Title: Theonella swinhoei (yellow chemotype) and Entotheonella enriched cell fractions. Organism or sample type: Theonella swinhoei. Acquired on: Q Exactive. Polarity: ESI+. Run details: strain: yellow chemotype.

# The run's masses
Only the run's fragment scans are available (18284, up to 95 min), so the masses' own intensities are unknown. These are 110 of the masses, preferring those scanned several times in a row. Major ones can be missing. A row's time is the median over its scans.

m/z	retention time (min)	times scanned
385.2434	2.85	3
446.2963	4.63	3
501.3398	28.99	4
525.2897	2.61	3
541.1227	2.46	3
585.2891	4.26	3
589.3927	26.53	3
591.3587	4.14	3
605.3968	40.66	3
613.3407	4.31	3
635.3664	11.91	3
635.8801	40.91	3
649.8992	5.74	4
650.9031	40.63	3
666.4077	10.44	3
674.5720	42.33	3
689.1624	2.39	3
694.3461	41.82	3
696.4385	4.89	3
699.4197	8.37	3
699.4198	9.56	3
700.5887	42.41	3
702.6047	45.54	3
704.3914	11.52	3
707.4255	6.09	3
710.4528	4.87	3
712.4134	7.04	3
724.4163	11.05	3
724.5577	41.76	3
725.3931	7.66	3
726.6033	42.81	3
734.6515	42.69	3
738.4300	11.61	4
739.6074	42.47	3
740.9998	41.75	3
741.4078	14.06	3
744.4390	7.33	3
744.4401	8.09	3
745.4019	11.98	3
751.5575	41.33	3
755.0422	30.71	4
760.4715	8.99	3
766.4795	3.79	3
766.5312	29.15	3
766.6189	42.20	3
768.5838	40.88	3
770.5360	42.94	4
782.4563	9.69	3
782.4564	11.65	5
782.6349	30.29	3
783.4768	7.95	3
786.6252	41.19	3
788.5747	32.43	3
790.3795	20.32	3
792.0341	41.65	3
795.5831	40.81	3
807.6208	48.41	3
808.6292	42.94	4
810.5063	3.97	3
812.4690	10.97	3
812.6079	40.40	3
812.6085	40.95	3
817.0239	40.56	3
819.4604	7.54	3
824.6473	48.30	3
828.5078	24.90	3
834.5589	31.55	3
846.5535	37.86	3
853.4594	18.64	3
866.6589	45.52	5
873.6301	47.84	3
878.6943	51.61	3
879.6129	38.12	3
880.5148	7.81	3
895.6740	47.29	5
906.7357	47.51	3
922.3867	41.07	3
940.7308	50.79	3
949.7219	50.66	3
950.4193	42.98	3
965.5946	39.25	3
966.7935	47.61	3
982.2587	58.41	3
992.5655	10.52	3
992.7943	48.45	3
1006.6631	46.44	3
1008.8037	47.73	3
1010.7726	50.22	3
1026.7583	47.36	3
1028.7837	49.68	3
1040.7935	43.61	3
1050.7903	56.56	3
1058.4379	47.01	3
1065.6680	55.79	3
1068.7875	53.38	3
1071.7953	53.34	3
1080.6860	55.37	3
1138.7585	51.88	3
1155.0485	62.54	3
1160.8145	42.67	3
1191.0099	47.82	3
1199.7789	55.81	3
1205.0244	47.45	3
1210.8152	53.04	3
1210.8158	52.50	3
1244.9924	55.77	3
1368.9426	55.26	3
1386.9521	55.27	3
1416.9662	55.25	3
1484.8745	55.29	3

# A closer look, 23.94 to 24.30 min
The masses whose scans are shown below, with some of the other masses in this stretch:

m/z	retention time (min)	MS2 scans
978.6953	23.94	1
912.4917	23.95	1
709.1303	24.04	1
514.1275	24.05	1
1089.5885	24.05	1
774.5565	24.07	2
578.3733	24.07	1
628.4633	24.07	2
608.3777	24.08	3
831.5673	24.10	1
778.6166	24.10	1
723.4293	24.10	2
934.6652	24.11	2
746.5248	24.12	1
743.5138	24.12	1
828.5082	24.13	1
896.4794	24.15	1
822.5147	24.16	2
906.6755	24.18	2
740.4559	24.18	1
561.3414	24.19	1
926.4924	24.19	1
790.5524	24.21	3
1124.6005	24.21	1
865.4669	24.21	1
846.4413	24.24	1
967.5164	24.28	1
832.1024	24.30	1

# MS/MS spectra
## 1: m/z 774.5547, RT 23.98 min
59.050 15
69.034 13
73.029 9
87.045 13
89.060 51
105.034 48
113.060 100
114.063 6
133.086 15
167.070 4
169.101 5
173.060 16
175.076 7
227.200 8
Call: By mass alone: 89.060 C4H9O2+, 87.045 C4H7O2+, 73.029 C3H5O2+, 59.050 C3H7O+. Possible markers: 89.060 (polyethylene glycol unit).

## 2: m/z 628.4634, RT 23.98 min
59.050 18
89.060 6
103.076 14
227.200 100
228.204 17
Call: Ion C31H66NO11+, likely [M+NH4]+ of C31H62O11; structure open. Confidence 0.97.
Peak formulas, by exact mass:
227.200 C14H27O2+
103.076 C5H11O2+
89.060 C4H9O2+
59.050 C3H7O+
Possible structures for C31H62O11 [M+NH4]+ (probability):
CCCCCCCCCCCC(=O)OCCOCCOCCOCCOCCOCCOCCOCCOCCOC 0.59
none of these 0.41

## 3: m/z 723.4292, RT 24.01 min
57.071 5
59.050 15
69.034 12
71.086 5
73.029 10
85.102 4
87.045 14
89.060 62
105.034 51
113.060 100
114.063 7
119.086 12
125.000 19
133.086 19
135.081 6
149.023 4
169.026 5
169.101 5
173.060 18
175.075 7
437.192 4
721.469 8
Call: Ion C34H68KO13+, likely [M+K]+ of C34H68O13; structure open. Another ion of the same compound would help confirm this. Confidence 0.70.
Peak formulas, by exact mass:
175.075 C11H11O2+
169.026 C6H10KO3+
135.081 C9H11O+
125.000 C4H6KO2+
119.086 C9H11+
113.060 C6H9O2+
105.034 C7H5O+
89.060 C4H9O2+
87.045 C4H7O2+
85.102 C6H13+
73.029 C3H5O2+
71.086 C5H11+
69.034 C4H5O+
59.050 C3H7O+
57.071 C4H9+

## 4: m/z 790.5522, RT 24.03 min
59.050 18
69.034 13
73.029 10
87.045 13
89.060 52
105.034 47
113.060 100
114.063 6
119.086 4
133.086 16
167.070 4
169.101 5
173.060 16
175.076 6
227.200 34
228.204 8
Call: Ion formula probably C38H80NO15+. Confidence 0.68.
Peak formulas, by exact mass:
227.200 C14H27O2+
175.076 C11H11O2+
169.101 C13H13+
167.070 C9H11O3+
119.086 C9H11+
113.060 C6H9O2+
105.034 C7H5O+
89.060 C4H9O2+
87.045 C4H7O2+
73.029 C3H5O2+
69.034 C4H5O+
59.050 C3H7O+
Possible structures for C38H76O15 [M+NH4]+ (probability):
CCCCCCCCCCCC(=O)OCCOCCOCCOCCOCCOCCOCCOCCOCCOCCOCCOCCOCCO 0.49
none of these 0.51

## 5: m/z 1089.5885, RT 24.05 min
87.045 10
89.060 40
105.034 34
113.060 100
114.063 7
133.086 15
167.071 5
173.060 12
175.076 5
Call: By mass alone: 89.060 C4H9O2+, 87.045 C4H7O2+. Possible markers: 89.060 (polyethylene glycol unit).

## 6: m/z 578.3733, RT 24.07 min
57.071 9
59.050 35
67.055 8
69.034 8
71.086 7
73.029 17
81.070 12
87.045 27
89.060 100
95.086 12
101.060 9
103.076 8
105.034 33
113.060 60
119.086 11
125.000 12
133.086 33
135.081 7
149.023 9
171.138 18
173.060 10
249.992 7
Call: By mass alone: 89.060 C4H9O2+, 87.045 C4H7O2+, 73.029 C3H5O2+, 71.086 C5H11+, 67.055 C5H7+, 59.050 C3H7O+, 57.071 C4H9+. Possible markers: 89.060 (polyethylene glycol unit).

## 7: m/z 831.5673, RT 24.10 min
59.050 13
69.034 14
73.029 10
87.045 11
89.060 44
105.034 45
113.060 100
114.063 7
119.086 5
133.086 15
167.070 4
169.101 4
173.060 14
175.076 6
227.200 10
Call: By mass alone: 89.060 C4H9O2+, 87.045 C4H7O2+, 73.029 C3H5O2+, 59.050 C3H7O+. Possible markers: 89.060 (polyethylene glycol unit).

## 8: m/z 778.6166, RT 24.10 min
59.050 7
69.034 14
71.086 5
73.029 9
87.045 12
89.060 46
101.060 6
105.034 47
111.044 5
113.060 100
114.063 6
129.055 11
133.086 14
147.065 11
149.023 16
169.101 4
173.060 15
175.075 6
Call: By mass alone: 89.060 C4H9O2+, 87.045 C4H7O2+, 73.029 C3H5O2+, 59.050 C3H7O+. Possible markers: 89.060 (polyethylene glycol unit).

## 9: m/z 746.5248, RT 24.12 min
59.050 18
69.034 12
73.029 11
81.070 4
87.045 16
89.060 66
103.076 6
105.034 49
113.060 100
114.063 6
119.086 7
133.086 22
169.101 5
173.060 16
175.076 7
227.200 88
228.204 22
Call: By mass alone: 89.060 C4H9O2+, 87.045 C4H7O2+, 73.029 C3H5O2+, 59.050 C3H7O+. Possible markers: 89.060 (polyethylene glycol unit).

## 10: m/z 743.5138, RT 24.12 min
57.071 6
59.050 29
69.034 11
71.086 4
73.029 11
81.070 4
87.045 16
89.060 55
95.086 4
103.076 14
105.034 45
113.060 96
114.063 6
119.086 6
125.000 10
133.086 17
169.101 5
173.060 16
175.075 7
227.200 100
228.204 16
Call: [M+H]+ of C37H74O14; a weak lead is CCCCCCCCCCCC(=O)OCCOCCOCCOCCOCCOCCOCCOCCOCCOCCOCCOCCOC or something close to it. Confidence 0.57.
Peak formulas, by exact mass:
227.200 C14H27O2+
175.075 C11H11O2+
169.101 C13H13+
119.086 C9H11+
113.060 C6H9O2+
105.034 C7H5O+
103.076 C5H11O2+
95.086 C7H11+
89.060 C4H9O2+
87.045 C4H7O2+
81.070 C6H9+
73.029 C3H5O2+
71.086 C5H11+
69.034 C4H5O+
59.050 C3H7O+
57.071 C4H9+

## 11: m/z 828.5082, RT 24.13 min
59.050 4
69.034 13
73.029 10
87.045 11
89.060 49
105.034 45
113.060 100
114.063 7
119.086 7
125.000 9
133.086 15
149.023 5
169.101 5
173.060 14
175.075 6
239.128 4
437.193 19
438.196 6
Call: By mass alone: 89.060 C4H9O2+, 87.045 C4H7O2+, 73.029 C3H5O2+. Possible markers: 89.060 (polyethylene glycol unit).

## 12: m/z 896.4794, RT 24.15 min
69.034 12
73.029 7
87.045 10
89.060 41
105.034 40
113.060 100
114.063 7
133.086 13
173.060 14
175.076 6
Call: By mass alone: 89.060 C4H9O2+, 87.045 C4H7O2+, 73.029 C3H5O2+. Possible markers: 89.060 (polyethylene glycol unit).

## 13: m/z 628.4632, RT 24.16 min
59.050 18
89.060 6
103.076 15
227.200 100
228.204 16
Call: Ion C31H66NO11+, likely [M+NH4]+ of C31H62O11; structure open. Confidence 0.97.
Peak formulas, by exact mass:
227.200 C14H27O2+
103.076 C5H11O2+
89.060 C4H9O2+
59.050 C3H7O+
Possible structures for C31H62O11 [M+NH4]+ (probability):
CCCCCCCCCCCC(=O)OCCOCCOCCOCCOCCOCCOCCOCCOCCOC 0.59
none of these 0.41

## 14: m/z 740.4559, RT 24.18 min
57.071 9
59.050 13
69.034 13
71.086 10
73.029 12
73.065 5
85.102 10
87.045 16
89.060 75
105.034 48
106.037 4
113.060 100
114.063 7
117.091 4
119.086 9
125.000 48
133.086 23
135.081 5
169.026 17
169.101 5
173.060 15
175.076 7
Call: Ion formula probably C34H71KNO13+. Another ion of the same compound would help confirm this. Confidence 0.88.
Peak formulas, by exact mass:
175.076 C11H11O2+
169.026 C6H10KO3+
135.081 C9H11O+
125.000 C4H6KO2+
119.086 C9H11+
117.091 C6H13O2+
113.060 C6H9O2+
105.034 C7H5O+
89.060 C4H9O2+
87.045 C4H7O2+
85.102 C6H13+
73.065 C4H9O+
73.029 C3H5O2+
71.086 C5H11+
69.034 C4H5O+
59.050 C3H7O+
57.071 C4H9+

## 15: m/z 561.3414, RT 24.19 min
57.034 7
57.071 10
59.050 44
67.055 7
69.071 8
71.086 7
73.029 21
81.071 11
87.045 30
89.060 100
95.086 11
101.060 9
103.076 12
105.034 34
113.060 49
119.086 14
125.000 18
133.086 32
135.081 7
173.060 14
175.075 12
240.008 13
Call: [M+K]+ of C27H54O9; a weak lead is CCCCCCCCCCCC(=O)OCCOCCOCCOCCOCCOCCOCCOC or something close to it. Another ion of the same compound would help confirm this. Confidence 0.55.
Peak formulas, by exact mass:
175.075 C11H11O2+
135.081 C9H11O+
125.000 C4H6KO2+
119.086 C9H11+
113.060 C6H9O2+
105.034 C7H5O+
103.076 C5H11O2+
101.060 C5H9O2+
95.086 C7H11+
89.060 C4H9O2+
87.045 C4H7O2+
81.071 C6H9+
73.029 C3H5O2+
71.086 C5H11+
69.071 C5H9+
67.055 C5H7+
59.050 C3H7O+
57.071 C4H9+
57.034 C3H5O+

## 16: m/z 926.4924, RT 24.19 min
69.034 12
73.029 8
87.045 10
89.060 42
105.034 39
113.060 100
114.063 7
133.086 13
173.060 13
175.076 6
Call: By mass alone: 89.060 C4H9O2+, 87.045 C4H7O2+, 73.029 C3H5O2+. Possible markers: 89.060 (polyethylene glycol unit).

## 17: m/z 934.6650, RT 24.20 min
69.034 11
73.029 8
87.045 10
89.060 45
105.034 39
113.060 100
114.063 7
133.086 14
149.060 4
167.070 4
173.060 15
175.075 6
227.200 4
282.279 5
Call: By mass alone: 89.060 C4H9O2+, 87.045 C4H7O2+, 73.029 C3H5O2+. Possible markers: 89.060 (polyethylene glycol unit).

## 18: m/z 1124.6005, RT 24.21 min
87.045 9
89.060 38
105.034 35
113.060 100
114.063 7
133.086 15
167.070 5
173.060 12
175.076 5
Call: By mass alone: 89.060 C4H9O2+, 87.045 C4H7O2+. Possible markers: 89.060 (polyethylene glycol unit).

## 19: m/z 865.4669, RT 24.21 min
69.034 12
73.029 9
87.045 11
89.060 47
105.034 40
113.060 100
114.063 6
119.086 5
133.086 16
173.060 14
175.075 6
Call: By mass alone: 89.060 C4H9O2+, 87.045 C4H7O2+, 73.029 C3H5O2+. Possible markers: 89.060 (polyethylene glycol unit).

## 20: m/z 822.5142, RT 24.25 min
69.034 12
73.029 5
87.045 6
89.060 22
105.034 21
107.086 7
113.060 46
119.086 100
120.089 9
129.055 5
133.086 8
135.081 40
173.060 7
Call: By mass alone: 89.060 C4H9O2+, 87.045 C4H7O2+, 73.029 C3H5O2+. Possible markers: 89.060 (polyethylene glycol unit).

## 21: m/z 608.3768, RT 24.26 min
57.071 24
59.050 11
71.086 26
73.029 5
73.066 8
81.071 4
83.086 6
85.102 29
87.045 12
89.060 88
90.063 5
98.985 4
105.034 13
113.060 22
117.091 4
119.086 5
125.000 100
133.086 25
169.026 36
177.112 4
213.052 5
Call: Ion C26H59NO12P+, likely [M+NH4]+ of C26H55O12P; structure open. Confidence 0.78.
Peak formulas, by exact mass:
213.052 C6H14O6P+
177.112 C8H17O4+
169.026 C4H10O5P+
125.000 C2H6O4P+
119.086 C9H11+
117.091 C6H13O2+
113.060 C6H9O2+
105.034 C7H5O+
98.985 H4O4P+
89.060 C4H9O2+
87.045 C4H7O2+
85.102 C6H13+
83.086 C6H11+
81.071 C6H9+
73.066 C4H9O+
73.029 C3H5O2+
71.086 C5H11+
59.050 C3H7O+
57.071 C4H9+
Possible structures for C26H55O12P [M+NH4]+ (probability):
CCCCCCCCCCOCCOCCOCCOCCOCCOCCOCCOCCOP(=O)(O)O (in silico) 0.14
none of these 0.86

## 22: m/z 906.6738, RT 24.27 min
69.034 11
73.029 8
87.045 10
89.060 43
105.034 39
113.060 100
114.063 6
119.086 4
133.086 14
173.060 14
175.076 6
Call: By mass alone: 89.060 C4H9O2+, 87.045 C4H7O2+, 73.029 C3H5O2+. Possible markers: 89.060 (polyethylene glycol unit).

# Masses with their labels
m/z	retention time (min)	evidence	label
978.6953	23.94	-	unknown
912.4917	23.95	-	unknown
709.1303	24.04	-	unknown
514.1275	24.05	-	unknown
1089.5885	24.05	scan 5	unknown
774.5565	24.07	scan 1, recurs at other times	unknown (perhaps background, or a peak's tail)
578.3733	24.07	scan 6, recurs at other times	unknown (perhaps background, or a peak's tail)
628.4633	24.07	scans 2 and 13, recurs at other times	probably C31H62O11 [M+NH4]+ (perhaps background, or a peak's tail)
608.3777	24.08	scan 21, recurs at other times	probably C26H55O12P [M+NH4]+ (perhaps background, or a peak's tail)
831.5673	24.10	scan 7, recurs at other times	unknown (perhaps background, or a peak's tail)
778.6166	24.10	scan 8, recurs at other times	unknown (perhaps background, or a peak's tail)
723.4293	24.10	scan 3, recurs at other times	probably C34H68O13 [M+K]+ (perhaps background, or a peak's tail)
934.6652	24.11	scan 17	unknown
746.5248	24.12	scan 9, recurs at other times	unknown (perhaps background, or a peak's tail)
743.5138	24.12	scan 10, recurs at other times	tentatively CCCCCCCCCCCC(=O)OCCOCCOCCOCCOCCOCCOCCOCCOCCOCCOCCOCCOC or an isomer, C37H74O14 [M+H]+, usually a lab contaminant (perhaps background, or a peak's tail)
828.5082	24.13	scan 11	unknown
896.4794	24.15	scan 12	unknown
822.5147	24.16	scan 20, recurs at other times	unknown (perhaps background, or a peak's tail)
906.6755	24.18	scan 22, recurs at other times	unknown (perhaps background, or a peak's tail)
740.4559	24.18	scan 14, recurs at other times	tentatively C34H71KNO13+ (perhaps background, or a peak's tail)
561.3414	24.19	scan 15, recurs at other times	tentatively CCCCCCCCCCCC(=O)OCCOCCOCCOCCOCCOCCOCCOC or an isomer, C27H54O9 [M+K]+, usually a lab contaminant (perhaps background, or a peak's tail)
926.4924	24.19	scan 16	unknown
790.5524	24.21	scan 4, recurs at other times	tentatively C38H80NO15+ (perhaps background, or a peak's tail)
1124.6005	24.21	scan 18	unknown
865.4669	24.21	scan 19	unknown
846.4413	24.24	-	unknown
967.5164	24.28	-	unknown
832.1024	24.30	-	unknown